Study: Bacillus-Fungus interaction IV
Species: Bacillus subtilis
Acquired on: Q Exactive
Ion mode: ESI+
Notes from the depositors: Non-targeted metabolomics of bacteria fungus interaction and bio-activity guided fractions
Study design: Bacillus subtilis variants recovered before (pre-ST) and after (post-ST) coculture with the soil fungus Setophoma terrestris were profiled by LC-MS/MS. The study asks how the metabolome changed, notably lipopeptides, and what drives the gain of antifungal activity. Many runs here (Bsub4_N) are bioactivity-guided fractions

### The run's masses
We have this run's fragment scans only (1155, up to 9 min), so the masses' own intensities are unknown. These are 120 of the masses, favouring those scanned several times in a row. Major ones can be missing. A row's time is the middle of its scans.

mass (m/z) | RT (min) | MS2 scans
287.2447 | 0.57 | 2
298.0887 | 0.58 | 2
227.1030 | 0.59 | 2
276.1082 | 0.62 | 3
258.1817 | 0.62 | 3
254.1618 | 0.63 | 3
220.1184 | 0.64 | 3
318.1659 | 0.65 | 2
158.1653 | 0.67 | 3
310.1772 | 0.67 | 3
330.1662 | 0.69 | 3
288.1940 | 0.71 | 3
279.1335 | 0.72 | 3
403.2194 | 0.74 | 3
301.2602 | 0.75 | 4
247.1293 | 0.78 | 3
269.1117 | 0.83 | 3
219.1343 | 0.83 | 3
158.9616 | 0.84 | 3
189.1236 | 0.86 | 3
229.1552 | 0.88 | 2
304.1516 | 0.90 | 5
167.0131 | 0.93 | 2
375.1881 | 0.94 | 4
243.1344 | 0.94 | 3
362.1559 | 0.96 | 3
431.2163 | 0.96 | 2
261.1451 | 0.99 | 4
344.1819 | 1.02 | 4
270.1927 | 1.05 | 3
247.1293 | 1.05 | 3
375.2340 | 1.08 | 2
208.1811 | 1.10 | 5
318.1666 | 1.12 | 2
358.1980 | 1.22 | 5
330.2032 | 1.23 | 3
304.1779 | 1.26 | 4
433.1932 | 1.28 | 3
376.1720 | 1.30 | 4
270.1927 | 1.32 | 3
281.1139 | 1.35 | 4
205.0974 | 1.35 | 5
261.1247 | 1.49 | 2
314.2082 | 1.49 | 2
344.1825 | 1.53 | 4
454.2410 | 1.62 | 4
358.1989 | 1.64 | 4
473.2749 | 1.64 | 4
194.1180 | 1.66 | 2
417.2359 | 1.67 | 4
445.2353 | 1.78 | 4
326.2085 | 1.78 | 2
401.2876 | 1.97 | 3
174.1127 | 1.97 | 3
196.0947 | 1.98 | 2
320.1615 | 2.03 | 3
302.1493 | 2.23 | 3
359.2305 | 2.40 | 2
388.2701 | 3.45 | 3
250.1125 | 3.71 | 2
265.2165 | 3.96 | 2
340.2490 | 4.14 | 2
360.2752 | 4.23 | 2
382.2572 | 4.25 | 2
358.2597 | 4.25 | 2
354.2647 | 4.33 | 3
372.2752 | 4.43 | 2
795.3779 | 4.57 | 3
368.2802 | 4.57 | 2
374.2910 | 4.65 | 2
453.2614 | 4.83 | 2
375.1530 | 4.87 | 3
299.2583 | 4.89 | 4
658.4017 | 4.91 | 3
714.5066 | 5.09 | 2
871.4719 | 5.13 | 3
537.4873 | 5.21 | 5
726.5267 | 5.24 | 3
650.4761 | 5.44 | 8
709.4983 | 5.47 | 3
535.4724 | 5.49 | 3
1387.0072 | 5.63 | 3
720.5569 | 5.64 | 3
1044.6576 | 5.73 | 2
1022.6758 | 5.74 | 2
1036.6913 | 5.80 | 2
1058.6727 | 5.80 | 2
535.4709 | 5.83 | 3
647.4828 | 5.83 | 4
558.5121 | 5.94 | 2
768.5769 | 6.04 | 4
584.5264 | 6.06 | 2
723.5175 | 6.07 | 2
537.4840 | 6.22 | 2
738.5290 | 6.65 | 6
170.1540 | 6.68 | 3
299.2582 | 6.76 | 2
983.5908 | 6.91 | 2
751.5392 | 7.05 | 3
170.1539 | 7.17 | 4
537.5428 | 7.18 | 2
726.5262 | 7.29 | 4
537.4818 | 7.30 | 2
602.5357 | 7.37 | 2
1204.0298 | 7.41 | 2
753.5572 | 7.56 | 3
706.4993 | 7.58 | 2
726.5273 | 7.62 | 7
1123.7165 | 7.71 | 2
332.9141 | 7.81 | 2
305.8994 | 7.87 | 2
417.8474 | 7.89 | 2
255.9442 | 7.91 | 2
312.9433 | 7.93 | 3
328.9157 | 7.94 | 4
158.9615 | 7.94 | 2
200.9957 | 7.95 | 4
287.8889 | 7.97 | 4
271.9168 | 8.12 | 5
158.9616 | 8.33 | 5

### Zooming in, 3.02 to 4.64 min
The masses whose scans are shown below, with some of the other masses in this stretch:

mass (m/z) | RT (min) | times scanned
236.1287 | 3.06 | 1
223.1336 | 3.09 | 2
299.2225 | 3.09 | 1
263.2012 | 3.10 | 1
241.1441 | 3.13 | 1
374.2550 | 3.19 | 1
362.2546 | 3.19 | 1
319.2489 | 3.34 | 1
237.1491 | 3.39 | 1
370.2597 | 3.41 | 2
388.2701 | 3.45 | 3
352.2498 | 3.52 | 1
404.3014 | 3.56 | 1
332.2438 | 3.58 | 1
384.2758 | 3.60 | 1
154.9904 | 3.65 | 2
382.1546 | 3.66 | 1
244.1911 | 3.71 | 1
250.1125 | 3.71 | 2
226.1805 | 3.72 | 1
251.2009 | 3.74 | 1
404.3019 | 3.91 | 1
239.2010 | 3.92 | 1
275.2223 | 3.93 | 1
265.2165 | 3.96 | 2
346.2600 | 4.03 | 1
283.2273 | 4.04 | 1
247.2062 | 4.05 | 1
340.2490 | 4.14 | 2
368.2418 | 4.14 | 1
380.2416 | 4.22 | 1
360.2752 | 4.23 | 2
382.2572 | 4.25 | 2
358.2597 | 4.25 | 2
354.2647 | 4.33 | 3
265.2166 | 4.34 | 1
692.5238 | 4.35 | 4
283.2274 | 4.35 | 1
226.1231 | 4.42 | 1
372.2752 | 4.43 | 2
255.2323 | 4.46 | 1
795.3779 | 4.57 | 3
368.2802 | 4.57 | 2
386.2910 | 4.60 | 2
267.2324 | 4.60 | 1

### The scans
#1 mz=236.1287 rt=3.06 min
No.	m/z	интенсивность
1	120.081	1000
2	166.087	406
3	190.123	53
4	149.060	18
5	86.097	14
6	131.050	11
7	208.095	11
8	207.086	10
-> Fragments: 166.087 C9H12NO2+, 120.081 C8H10N+. Putatively Phe-C4:0 (C13H17NO3, [M+H]+): CCCC(=O)NC(Cc1ccccc1)C(=O)O

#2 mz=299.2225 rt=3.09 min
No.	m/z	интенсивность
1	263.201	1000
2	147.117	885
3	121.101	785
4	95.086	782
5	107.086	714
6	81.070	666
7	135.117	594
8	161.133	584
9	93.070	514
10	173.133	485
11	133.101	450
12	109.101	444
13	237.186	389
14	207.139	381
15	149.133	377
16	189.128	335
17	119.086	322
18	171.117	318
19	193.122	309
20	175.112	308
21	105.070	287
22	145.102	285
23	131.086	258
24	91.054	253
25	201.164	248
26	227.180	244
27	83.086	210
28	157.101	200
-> Mass differences fit 2 H2O to 263.201. By mass alone: 135.117 C10H15+, 121.101 C9H13+, 107.086 C8H11+, 95.086 C7H11+, 81.070 C6H9+. No formula scored well. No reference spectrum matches.

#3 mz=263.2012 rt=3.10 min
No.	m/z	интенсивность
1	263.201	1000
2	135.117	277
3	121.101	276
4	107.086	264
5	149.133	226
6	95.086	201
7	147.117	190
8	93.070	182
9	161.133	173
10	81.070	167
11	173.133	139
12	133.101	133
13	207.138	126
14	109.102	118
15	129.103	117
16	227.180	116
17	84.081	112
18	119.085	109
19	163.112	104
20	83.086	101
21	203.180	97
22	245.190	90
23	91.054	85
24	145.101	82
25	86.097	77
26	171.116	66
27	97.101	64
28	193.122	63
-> Mass differences fit H2O to 245.190, 2 H2O to 227.180, C4H8 to 207.138, C2H4O2 to 203.180. By mass alone: 149.133 C11H17+, 135.117 C10H15+, 121.101 C9H13+, 107.086 C8H11+, 95.086 C7H11+. No formula scored well. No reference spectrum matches.

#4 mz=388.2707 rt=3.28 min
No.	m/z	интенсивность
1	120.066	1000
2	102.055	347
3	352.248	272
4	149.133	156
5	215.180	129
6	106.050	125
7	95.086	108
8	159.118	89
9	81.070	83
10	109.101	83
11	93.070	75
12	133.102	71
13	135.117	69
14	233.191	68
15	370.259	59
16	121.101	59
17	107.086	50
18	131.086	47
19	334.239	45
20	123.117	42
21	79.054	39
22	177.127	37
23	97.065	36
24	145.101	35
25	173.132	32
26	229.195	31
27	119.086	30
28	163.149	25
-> Ion C20H38NO6+, likely [M+H]+ of C20H37NO6; structure open. This scan alone may not settle the call.

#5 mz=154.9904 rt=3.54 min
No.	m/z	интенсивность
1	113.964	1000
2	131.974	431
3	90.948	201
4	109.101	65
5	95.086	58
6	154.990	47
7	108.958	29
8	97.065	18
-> Reads as iron adduct ion (FeC4H7N2O+).

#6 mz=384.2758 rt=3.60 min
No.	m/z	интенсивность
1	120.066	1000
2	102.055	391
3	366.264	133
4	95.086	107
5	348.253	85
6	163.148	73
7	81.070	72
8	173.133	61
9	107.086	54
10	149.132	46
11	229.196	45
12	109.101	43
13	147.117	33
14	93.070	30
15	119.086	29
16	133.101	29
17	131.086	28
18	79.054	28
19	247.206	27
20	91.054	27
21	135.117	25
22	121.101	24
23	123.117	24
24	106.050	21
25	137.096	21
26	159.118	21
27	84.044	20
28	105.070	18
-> Mass differences fit H2O to 366.264. Assigned ions: 366.264 C21H36NO4+, 120.066 C4H10NO3+, 102.055 C4H8NO2+. Tentatively the lipid FA 16:1 amide of glutamic acid (C21H37NO5, [M+H]+).

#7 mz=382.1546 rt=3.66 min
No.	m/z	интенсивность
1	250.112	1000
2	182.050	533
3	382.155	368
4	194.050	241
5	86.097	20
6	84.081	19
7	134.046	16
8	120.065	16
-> Mass differences fit C5H8O4 to 250.112. Fragments: 250.112 C11H16N5S+, 182.050 C6H8N5S+. [M+H]+ of C16H23N5O4S, probably CSc1nc(NCC=C(C)C)c2ncn(C3OC(CO)C(O)C3O)c2n1. Class: Purine nucleosides.
Ranked candidates for C16H23N5O4S [M+H]+:
0.77 CSc1nc(NCC=C(C)C)c2ncn(C3OC(CO)C(O)C3O)c2n1
0.23 not listed

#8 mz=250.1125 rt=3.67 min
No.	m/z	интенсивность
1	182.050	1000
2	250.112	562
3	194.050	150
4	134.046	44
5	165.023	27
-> Mass differences fit C4H8 to 194.050, C5H8 to 182.050. Fragment formulas: 194.050 C7H8N5S+, 182.050 C6H8N5S+, 134.046 C5H4N5+. Tentatively N-(3-methylbut-2-enyl)-2-methylsulfanyl-7H-purin-6-amine, CSc1nc(NCC=C(C)C)c2[nH]cnc2n1 (C11H15N5S, [M+H]+).
Ranked candidates for C11H15N5S [M+H]+:
0.61 N-(3-methylbut-2-enyl)-2-methylsulfanyl-7H-purin-6-amine, CSc1nc(NCC=C(C)C)c2[nH]cnc2n1
0.39 not listed

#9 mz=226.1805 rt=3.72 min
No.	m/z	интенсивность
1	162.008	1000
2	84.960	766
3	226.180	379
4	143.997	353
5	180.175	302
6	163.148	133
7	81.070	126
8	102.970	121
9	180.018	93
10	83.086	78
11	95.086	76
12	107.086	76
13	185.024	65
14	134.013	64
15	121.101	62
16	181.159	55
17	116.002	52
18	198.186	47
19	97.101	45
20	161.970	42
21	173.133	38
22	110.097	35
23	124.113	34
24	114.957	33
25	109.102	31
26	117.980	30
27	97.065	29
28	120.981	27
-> Mass differences fit CH2O2 to 180.175. Tentative composition C13H24NO2+. Some main peaks are unassigned, so the spectrum may be mixed.

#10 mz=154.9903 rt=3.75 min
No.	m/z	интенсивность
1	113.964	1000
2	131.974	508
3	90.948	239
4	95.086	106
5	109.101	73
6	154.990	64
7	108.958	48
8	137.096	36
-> Reads as iron adduct ion (FeC4H7N2O+).

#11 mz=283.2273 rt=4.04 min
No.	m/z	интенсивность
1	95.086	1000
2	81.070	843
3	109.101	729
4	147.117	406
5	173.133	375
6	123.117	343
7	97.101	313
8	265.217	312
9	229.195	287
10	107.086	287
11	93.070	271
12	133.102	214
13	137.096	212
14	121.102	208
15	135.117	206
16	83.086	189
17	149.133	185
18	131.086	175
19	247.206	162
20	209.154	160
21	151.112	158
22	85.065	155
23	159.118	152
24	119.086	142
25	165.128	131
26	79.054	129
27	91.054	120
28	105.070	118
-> Fragments: 147.117 C11H15+, 109.101 C8H13+, 95.086 C7H11+, 81.070 C6H9+. The ion is C17H31O3+.

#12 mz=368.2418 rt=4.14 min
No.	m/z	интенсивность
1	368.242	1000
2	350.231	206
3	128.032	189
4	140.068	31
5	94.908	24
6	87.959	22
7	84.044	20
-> Peaks explained: 350.231 C18H33NNaO4+, 140.068 C5H11NNaO2+, 128.032 C3H7NNaO3+, 84.044 C4H6NO+. Ion C18H35NNaO5+, likely [M+Na]+ of C18H35NO5; structure open.

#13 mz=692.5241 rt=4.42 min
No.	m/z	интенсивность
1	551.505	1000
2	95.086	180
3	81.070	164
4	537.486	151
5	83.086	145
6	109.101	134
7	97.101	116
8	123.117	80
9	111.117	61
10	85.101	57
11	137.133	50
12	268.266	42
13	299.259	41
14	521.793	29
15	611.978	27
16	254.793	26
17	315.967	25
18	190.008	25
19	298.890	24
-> Assigned ions: 551.505 C35H67O4+, 537.486 C34H65O4+, 109.101 C8H13+, 95.086 C7H11+, 83.086 C6H11+, 81.070 C6H9+. phosphatidylethanolamine; PE 32:0; C37H74NO8P; [M+H]+.

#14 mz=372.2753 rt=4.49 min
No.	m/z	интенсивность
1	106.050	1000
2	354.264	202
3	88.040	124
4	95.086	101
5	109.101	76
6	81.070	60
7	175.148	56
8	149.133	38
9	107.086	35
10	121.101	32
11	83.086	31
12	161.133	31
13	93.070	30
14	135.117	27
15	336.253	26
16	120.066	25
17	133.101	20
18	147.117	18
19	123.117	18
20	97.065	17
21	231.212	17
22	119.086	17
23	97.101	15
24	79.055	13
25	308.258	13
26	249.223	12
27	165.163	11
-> Peaks explained: 354.264 C20H36NO4+, 109.101 C8H13+, 106.050 C3H8NO3+, 95.086 C7H11+, 88.040 C3H6NO2+, 81.070 C6H9+. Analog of FA 18:1 amide of serine; mass difference +1.9793, +O -CH2. (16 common, 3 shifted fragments) So [M+H]+ of C20H37NO5. The formula is firmer than the structure.

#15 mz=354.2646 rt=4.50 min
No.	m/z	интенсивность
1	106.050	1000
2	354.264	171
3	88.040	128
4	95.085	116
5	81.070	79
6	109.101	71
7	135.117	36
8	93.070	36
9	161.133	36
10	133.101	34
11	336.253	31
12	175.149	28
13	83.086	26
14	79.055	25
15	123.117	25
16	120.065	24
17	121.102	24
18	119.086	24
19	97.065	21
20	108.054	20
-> Fragments: 106.050 C3H8NO3+, 95.085 C7H11+, 88.040 C3H6NO2+. Level 3: related to FA 18:2 amide of serine, with -CH2 (-14.0157 Da). 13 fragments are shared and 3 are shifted. Likely C20H35NO4, observed as [M+H]+. Likely change: one CH2 fewer (demethylated form or lower homolog).

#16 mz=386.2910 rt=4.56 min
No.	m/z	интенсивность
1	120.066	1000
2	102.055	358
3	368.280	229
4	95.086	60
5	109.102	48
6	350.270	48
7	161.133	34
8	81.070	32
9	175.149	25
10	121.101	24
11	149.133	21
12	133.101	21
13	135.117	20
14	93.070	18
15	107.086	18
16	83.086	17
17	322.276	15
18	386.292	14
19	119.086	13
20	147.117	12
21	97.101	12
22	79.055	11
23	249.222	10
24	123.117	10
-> Fragment formulas: 120.066 C4H10NO3+, 102.055 C4H8NO2+. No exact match. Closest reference: FA 18:1 amide of threonine ([M+H]+ 384.3108), shifted by +1.9793 (+O -CH2). 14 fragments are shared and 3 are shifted. Likely C21H39NO5, observed as [M+H]+.

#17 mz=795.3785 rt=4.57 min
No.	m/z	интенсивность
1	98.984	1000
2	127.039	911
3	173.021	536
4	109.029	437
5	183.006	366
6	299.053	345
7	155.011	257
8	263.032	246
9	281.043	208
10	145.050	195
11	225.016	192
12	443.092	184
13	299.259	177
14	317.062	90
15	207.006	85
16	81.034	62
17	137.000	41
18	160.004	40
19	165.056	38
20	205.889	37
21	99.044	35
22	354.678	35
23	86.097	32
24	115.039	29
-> Assigned product ions: 127.039 C6H7O3+, 98.984 H4O4P+. Tentative composition C33H64O19P+.

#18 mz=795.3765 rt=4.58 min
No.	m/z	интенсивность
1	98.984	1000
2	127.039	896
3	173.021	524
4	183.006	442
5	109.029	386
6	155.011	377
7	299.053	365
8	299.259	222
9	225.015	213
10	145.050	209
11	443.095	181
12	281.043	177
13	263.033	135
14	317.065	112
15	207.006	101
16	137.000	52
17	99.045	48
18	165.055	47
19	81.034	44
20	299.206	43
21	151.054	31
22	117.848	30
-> Peaks explained: 183.006 C4H8O6P+, 173.021 C3H10O6P+, 127.039 C6H7O3+, 98.984 H4O4P+. Tentative composition C33H64O19P+.

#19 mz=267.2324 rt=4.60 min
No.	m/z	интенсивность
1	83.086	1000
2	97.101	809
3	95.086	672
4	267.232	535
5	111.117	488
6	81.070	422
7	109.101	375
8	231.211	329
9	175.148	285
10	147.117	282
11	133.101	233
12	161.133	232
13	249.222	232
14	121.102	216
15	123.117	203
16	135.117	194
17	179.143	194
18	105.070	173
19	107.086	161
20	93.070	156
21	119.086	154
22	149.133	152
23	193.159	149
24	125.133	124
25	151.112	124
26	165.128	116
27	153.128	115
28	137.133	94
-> Fragments: 111.117 C8H15+, 109.101 C8H13+, 97.101 C7H13+, 95.086 C7H11+, 83.086 C6H11+, 81.070 C6H9+. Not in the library, but it fragments like Lactobacillic acid (CCCCCCC1CC1CCCCCCCCCC(=O)O) offset by -30.0470 = -C2H6. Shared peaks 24, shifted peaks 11. Likely C17H30O2, observed as [M+H]+. The link is tentative.

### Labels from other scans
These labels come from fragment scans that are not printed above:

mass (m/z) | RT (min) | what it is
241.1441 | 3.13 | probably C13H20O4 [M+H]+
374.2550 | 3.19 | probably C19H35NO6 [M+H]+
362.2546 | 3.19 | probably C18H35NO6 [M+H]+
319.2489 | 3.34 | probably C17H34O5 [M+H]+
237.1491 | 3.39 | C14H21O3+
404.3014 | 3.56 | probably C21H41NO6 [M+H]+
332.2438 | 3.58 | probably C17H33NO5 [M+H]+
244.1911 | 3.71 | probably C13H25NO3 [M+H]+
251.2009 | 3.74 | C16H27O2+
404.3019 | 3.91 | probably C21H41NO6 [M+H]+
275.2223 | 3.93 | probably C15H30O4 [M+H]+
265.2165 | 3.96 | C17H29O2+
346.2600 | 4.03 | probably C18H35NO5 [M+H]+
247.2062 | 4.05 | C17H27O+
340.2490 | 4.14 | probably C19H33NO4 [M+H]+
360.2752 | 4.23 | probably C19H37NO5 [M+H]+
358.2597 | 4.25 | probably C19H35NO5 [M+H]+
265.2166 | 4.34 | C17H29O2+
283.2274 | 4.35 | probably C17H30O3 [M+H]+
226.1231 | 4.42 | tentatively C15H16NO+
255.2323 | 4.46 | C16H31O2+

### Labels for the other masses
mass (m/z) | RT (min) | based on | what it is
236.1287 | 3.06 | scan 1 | putatively Phe-C4:0, C13H17NO3 [M+H]+
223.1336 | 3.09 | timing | probably [M+H-H2O]+ of the molecule that gives 241.1441 (C13H20O4)
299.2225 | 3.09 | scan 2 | unknown
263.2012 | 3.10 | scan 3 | unknown
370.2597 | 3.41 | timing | probably [M+H-H2O]+ of the molecule that gives 388.2701 (C20H37NO6)
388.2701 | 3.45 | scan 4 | probably C20H37NO6 [M+H]+
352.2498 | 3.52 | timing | probably [M+H-2H2O]+ of the molecule that gives 388.2701 (C20H37NO6)
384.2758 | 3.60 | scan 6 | tentatively FA 16:1 amide of glutamic acid, C21H37NO5 [M+H]+
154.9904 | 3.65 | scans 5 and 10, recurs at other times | probably an iron adduct ion (perhaps background, or a peak's tail)
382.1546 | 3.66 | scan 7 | likely CSc1nc(NCC=C(C)C)c2ncn(C3OC(CO)C(O)C3O)c2n1, C16H23N5O4S [M+H]+
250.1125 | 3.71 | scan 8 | tentatively N-(3-methylbut-2-enyl)-2-methylsulfanyl-7H-purin-6-amine, C11H15N5S [M+H]+
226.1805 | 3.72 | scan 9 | tentatively C13H24NO2+ (the spectrum may be mixed)
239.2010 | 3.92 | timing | probably [M+H-2H2O]+ of the molecule that gives 275.2223 (C15H30O4)
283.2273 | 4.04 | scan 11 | C17H31O3+
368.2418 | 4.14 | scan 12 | probably C18H35NO5 [M+Na]+
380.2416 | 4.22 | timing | probably [M+Na]+ of the molecule that gives 358.2597 (C19H35NO5)
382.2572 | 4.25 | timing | probably [M+Na]+ of the molecule that gives 360.2752 (C19H37NO5)
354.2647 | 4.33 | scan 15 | probably C20H35NO4 [M+H]+
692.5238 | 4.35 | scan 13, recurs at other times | PE 32:0, C37H74NO8P [M+H]+ (perhaps background, or a peak's tail)
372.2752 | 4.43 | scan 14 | probably C20H37NO5 [M+H]+
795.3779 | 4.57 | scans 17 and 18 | tentatively C33H64O19P+
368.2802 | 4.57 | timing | probably [M+H-H2O]+ of the molecule that gives 386.2910 (C21H39NO5)
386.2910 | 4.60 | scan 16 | probably C21H39NO5 [M+H]+
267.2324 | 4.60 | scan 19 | probably C17H30O2 [M+H]+

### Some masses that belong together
- At 3.13 min, 2 masses probably come from one molecule, C13H20O4: 241.1441 [M+H]+ and 223.1336 [M+H-H2O]+.
- At 3.45 min, 3 masses probably come from one molecule, C20H37NO6: 388.2701 [M+H]+, 370.2597 [M+H-H2O]+ and 352.2498 [M+H-2H2O]+.
- At 3.93 min, 2 masses probably come from one molecule, C15H30O4: 275.2223 [M+H]+ and 239.2010 [M+H-2H2O]+.
- At 4.23 min, 2 masses probably come from one molecule, C19H37NO5: 360.2752 [M+H]+ and 382.2572 [M+Na]+.
- At 4.25 min, 2 masses probably come from one molecule, C19H35NO5: 358.2597 [M+H]+ and 380.2416 [M+Na]+.
- At 4.60 min, 2 masses probably come from one molecule, C21H39NO5: 386.2910 [M+H]+ and 368.2802 [M+H-H2O]+.